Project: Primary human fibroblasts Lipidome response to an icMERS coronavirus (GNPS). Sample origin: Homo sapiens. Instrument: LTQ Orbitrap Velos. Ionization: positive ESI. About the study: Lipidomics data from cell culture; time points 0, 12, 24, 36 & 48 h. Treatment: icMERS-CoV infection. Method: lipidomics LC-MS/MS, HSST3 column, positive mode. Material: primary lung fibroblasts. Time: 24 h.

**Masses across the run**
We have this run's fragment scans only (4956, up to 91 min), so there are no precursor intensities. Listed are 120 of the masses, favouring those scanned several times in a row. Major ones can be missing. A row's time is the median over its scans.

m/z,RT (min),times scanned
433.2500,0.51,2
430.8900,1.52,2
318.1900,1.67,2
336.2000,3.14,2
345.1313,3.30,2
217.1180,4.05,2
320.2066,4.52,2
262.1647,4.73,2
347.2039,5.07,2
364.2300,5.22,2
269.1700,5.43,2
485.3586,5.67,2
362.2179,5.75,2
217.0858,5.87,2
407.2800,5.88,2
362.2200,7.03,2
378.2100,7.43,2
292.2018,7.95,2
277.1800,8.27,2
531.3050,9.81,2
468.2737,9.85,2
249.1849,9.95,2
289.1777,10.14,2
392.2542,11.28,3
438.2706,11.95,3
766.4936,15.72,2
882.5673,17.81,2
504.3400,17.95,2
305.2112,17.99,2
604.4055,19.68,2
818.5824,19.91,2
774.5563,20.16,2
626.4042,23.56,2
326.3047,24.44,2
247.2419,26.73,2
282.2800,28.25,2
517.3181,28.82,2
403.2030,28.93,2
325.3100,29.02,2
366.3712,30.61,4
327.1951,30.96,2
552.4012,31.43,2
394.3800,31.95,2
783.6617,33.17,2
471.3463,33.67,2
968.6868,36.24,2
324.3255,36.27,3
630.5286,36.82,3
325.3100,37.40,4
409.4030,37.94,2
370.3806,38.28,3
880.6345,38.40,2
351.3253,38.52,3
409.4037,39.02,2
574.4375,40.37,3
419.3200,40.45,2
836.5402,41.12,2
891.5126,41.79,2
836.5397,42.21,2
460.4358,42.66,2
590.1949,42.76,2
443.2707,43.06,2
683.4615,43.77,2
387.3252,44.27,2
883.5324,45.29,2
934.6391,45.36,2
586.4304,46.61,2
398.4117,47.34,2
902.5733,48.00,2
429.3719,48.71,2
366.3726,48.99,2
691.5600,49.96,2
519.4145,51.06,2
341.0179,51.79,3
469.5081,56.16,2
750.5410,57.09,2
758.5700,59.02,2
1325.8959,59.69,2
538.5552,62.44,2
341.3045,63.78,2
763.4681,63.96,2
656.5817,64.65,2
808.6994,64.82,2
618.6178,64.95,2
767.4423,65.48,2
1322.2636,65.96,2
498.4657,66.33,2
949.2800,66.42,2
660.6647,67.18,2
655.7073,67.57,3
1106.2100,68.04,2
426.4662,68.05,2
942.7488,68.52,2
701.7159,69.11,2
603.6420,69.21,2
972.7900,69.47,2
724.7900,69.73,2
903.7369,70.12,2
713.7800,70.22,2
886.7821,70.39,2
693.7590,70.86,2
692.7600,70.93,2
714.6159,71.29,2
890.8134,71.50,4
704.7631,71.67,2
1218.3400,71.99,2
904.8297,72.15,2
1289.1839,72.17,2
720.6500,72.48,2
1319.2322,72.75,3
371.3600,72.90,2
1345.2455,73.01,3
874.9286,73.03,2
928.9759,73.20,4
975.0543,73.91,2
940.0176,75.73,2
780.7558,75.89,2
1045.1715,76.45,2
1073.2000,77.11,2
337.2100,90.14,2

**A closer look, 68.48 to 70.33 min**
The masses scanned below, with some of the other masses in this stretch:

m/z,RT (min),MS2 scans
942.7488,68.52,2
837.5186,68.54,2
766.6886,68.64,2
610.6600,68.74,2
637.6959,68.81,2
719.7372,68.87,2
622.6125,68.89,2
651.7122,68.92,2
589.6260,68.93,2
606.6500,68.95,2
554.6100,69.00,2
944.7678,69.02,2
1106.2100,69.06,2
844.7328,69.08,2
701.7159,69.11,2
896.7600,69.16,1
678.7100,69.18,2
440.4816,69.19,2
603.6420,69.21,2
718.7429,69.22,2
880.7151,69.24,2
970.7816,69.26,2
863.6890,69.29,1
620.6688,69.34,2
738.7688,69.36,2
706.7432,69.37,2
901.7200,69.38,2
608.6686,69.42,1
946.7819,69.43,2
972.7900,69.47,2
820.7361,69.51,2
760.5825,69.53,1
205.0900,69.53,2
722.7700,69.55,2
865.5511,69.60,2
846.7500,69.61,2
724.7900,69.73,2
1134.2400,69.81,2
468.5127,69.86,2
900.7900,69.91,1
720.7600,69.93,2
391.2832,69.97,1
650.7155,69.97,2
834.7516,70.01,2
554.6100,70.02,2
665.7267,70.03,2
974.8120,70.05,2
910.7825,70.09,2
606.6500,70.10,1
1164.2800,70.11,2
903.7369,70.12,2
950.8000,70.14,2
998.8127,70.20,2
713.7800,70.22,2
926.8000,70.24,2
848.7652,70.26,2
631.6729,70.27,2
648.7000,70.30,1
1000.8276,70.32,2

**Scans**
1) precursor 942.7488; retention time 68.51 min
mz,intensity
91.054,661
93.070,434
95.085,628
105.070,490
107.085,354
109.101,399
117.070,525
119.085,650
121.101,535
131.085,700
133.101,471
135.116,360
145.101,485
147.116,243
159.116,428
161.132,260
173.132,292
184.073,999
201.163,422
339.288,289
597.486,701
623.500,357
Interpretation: Lipid TG 58:11 (C61H96O6, [M+NH4]+), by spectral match. Only the total of carbons and double bonds is known. Compound class: triacylglycerol.
Peak formulas, by exact mass: 623.500 C41H67O4+; 597.486 C39H65O4+; 201.163 C15H21+; 173.132 C13H17+; 161.132 C12H17+; 159.116 C12H15+; 147.116 C11H15+; 145.101 C11H13+; 135.116 C10H15+; 133.101 C10H13+; 131.085 C10H11+; 121.101 C9H13+; 119.085 C9H11+; 117.070 C9H9+; 109.101 C8H13+; 107.085 C8H11+; 105.070 C8H9+; 95.085 C7H11+; 93.070 C7H9+; 91.054 C7H7+

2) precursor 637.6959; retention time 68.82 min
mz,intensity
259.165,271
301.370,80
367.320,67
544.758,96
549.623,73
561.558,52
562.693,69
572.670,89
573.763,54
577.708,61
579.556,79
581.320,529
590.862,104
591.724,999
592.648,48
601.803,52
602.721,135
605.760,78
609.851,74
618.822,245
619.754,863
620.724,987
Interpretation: Likely inorganic or metal-containing ion.

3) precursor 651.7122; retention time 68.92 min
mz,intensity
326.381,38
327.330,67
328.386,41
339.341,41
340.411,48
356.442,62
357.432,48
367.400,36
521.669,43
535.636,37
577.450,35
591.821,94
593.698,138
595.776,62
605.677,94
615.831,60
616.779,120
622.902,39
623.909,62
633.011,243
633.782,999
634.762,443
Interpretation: Likely inorganic or metal-containing ion.

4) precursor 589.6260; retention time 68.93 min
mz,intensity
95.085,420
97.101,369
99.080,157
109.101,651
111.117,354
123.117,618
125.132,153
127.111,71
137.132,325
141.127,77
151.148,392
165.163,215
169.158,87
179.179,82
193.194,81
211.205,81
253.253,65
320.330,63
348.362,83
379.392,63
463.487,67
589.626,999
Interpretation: Ion formula probably C41H81O+.
Peak formulas, by exact mass: 589.626 precursor; 463.487 C32H63O+; 379.392 C26H51O+; 253.253 C17H33O+; 211.205 C14H27O+; 193.194 C14H25+; 179.179 C13H23+; 169.158 C11H21O+; 165.163 C12H21+; 151.148 C11H19+; 141.127 C9H17O+; 137.132 C10H17+; 127.111 C8H15O+; 125.132 C9H17+; 123.117 C9H15+; 111.117 C8H15+; 109.101 C8H13+; 99.080 C6H11O+; 97.101 C7H13+; 95.085 C7H11+

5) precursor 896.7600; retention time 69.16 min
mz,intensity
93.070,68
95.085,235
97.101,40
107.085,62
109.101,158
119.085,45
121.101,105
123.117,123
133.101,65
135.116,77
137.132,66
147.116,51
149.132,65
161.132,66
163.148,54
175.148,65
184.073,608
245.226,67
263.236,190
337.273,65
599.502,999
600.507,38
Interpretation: Fragments with one fitting formula: 163.148 C12H19+, 161.132 C12H17+, 149.132 C11H17+, 147.116 C11H15+, 137.132 C10H17+, 135.116 C10H15+, 133.101 C10H13+, 123.117 C9H15+, 121.101 C9H13+, 109.101 C8H13+, 107.085 C8H11+, 95.085 C7H11+, 93.070 C7H9+. Formula: undetermined. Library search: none.

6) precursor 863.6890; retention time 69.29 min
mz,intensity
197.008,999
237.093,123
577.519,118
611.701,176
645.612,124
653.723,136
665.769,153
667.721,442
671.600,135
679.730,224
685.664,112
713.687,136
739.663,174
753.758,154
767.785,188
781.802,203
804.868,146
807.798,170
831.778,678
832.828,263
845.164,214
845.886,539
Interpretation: Ion formula probably C52H96O7P+. Another ion of the same compound would help confirm this.

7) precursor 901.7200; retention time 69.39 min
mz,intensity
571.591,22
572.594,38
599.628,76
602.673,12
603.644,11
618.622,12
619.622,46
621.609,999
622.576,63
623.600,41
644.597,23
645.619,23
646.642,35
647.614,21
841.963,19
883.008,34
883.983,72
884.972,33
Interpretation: Ion formula C57H98NaO6+; adduct and structure open. A better scan would help confirm this.

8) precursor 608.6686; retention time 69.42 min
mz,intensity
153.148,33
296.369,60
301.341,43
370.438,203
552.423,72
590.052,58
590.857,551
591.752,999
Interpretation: Likely inorganic or metal-containing ion. A better scan would help confirm this.

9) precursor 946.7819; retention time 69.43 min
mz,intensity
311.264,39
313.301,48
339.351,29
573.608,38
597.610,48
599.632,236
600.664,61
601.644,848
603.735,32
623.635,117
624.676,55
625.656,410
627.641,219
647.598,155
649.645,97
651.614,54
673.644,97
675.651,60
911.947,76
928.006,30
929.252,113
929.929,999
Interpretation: Ion formula probably C61H104NO6+.

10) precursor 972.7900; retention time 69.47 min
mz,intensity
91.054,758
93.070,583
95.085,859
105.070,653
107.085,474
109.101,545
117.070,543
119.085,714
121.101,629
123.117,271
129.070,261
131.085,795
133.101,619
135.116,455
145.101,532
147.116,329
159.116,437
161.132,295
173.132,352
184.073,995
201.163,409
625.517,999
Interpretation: Fragments with one fitting formula: 173.132 C13H17+, 161.132 C12H17+, 159.116 C12H15+, 147.116 C11H15+, 145.101 C11H13+, 135.116 C10H15+, 133.101 C10H13+, 131.085 C10H11+, 129.070 C10H9+, 123.117 C9H15+, 121.101 C9H13+, 119.085 C9H11+, 117.070 C9H9+, 109.101 C8H13+, 107.085 C8H11+, 105.070 C8H9+, 95.085 C7H11+, 93.070 C7H9+, 91.054 C7H7+. Formula: undetermined. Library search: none.

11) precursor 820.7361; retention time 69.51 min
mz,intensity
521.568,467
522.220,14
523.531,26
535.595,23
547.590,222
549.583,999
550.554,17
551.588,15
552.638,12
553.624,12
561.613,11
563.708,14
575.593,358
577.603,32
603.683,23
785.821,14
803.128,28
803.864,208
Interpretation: Ion formula C51H98NO6+; adduct and structure open. A better scan would help confirm this.

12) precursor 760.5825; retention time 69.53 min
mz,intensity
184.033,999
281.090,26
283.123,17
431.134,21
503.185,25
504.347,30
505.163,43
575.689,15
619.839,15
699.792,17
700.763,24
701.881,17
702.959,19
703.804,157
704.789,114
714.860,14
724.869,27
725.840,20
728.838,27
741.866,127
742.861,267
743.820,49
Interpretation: Ion formula probably C42H83NO8P+.

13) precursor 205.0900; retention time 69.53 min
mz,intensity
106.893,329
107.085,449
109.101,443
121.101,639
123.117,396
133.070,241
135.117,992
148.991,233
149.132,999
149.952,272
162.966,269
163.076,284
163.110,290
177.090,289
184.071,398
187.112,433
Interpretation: Fragments with one fitting formula: 123.117 C9H15+, 109.101 C8H13+. Formula: undetermined. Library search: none.

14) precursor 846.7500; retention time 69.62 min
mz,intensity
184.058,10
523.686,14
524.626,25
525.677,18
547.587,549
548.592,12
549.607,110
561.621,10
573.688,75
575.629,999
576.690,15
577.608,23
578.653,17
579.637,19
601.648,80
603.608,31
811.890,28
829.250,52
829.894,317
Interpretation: Ion formula probably C53H100NO6+. A better scan would help confirm this.

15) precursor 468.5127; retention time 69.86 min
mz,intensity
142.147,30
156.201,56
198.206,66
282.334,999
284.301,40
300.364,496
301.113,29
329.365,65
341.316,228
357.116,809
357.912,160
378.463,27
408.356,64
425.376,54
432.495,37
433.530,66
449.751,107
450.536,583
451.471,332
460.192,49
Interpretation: Ion formula C31H66NO+; adduct and structure open. A better scan would help confirm this. Some main peaks are unassigned, so the spectrum may be mixed.

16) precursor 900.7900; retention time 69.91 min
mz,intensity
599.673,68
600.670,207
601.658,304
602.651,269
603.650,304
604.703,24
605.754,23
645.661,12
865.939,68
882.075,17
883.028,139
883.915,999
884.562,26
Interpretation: Ion formula probably C57H104NO6+. What was isolated is the M+2 isotope of that ion.

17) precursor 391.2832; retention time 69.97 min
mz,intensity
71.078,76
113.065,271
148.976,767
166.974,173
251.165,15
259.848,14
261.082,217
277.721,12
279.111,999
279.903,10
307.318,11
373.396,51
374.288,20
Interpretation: Ion formula probably C24H39O4+. A better scan would help confirm this. Some main peaks are unassigned, so the spectrum may be mixed.

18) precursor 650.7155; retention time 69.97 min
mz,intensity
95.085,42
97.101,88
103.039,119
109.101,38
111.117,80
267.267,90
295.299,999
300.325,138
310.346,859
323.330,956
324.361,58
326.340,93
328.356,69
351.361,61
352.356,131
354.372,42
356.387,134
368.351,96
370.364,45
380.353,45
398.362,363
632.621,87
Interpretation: Fragments with one fitting formula: 111.117 C8H15+, 103.039 C4H7O3+, 97.101 C7H13+. Ranked ion formulas (unconfirmed): C44H92NO+, score 0.24. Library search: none.

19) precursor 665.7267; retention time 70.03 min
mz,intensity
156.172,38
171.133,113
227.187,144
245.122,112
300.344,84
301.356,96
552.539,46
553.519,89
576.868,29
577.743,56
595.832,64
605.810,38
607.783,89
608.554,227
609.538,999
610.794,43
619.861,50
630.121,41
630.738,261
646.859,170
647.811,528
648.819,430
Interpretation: Likely inorganic or metal-containing ion.

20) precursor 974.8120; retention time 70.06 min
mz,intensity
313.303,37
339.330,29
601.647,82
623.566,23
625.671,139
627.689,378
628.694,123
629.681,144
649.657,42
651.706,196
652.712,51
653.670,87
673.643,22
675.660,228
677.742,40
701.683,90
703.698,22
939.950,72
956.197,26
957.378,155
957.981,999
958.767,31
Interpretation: Ion formula probably C63H108NO6+. A better scan would help confirm this.

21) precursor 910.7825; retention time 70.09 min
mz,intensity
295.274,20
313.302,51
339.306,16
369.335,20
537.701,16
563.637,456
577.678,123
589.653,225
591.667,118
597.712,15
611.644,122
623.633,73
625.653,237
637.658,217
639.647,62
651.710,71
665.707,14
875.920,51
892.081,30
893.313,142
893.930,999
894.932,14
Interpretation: Ion formula probably C58H104NO6+.

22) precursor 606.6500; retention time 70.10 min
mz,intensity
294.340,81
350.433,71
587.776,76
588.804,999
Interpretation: Likely inorganic or metal-containing ion.

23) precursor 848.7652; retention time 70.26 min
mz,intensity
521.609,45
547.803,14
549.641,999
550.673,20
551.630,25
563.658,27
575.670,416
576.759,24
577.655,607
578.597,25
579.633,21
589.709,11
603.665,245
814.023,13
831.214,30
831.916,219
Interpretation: Ion formula probably C53H102NO6+.

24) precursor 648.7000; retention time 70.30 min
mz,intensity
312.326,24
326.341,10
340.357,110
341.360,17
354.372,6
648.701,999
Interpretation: [M+H]+ of C44H89NO; a weak lead is N-docosyldocosanamide, CCCCCCCCCCCCCCCCCCCCCCNC(=O)CCCCCCCCCCCCCCCCCCCCC or something close to it.
Peak formulas, by exact mass: 648.701 precursor; 354.372 C23H48NO+; 340.357 C22H46NO+; 326.341 C21H44NO+; 312.326 C20H42NO+

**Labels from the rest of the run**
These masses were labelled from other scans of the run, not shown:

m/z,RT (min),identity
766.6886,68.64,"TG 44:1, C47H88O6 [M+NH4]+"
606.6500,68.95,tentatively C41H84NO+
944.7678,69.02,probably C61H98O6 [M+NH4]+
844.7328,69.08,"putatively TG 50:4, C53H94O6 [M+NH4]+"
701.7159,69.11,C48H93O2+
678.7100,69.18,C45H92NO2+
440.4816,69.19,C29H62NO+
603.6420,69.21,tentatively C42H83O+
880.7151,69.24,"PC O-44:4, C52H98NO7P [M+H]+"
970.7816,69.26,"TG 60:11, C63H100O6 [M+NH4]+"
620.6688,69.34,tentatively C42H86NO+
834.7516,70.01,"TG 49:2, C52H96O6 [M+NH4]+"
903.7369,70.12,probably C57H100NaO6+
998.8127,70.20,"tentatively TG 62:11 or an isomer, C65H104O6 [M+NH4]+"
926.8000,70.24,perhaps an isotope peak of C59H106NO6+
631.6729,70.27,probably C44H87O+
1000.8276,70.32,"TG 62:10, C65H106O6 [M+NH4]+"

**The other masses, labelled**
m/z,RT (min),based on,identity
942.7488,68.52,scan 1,"putatively TG 58:11, C61H96O6 [M+NH4]+"
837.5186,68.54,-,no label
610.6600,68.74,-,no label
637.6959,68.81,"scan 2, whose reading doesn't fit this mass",no label
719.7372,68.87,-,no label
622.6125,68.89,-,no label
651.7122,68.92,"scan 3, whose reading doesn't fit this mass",no label
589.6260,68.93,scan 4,tentatively C41H81O+
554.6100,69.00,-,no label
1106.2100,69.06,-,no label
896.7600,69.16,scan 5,no label
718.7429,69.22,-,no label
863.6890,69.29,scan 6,tentatively C52H96O7P+
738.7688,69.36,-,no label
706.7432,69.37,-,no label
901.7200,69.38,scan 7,probably C57H98NaO6+
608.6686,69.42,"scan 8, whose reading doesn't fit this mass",no label
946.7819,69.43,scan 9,tentatively C61H104NO6+
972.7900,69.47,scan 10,no label
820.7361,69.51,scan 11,probably C51H98NO6+
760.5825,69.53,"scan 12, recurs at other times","tentatively C42H83NO8P+ (perhaps background, or a peak's tail)"
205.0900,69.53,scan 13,no label
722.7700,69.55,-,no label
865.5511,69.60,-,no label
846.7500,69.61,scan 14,tentatively C53H100NO6+
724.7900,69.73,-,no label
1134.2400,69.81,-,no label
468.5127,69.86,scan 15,probably C31H66NO+ (the spectrum may be mixed)
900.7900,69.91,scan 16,perhaps an isotope peak of C57H104NO6+
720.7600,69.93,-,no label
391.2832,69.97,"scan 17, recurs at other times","tentatively C24H39O4+ (the spectrum may be mixed) (perhaps background, or a peak's tail)"
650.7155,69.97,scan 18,no label
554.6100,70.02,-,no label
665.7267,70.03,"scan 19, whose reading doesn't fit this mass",no label
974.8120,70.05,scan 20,tentatively C63H108NO6+
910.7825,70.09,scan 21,tentatively C58H104NO6+
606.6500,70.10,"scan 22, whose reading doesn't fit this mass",no label
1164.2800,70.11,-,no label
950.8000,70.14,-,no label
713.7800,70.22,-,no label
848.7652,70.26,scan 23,tentatively C53H102NO6+
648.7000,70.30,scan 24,"tentatively N-docosyldocosanamide or an isomer, C44H89NO [M+H]+"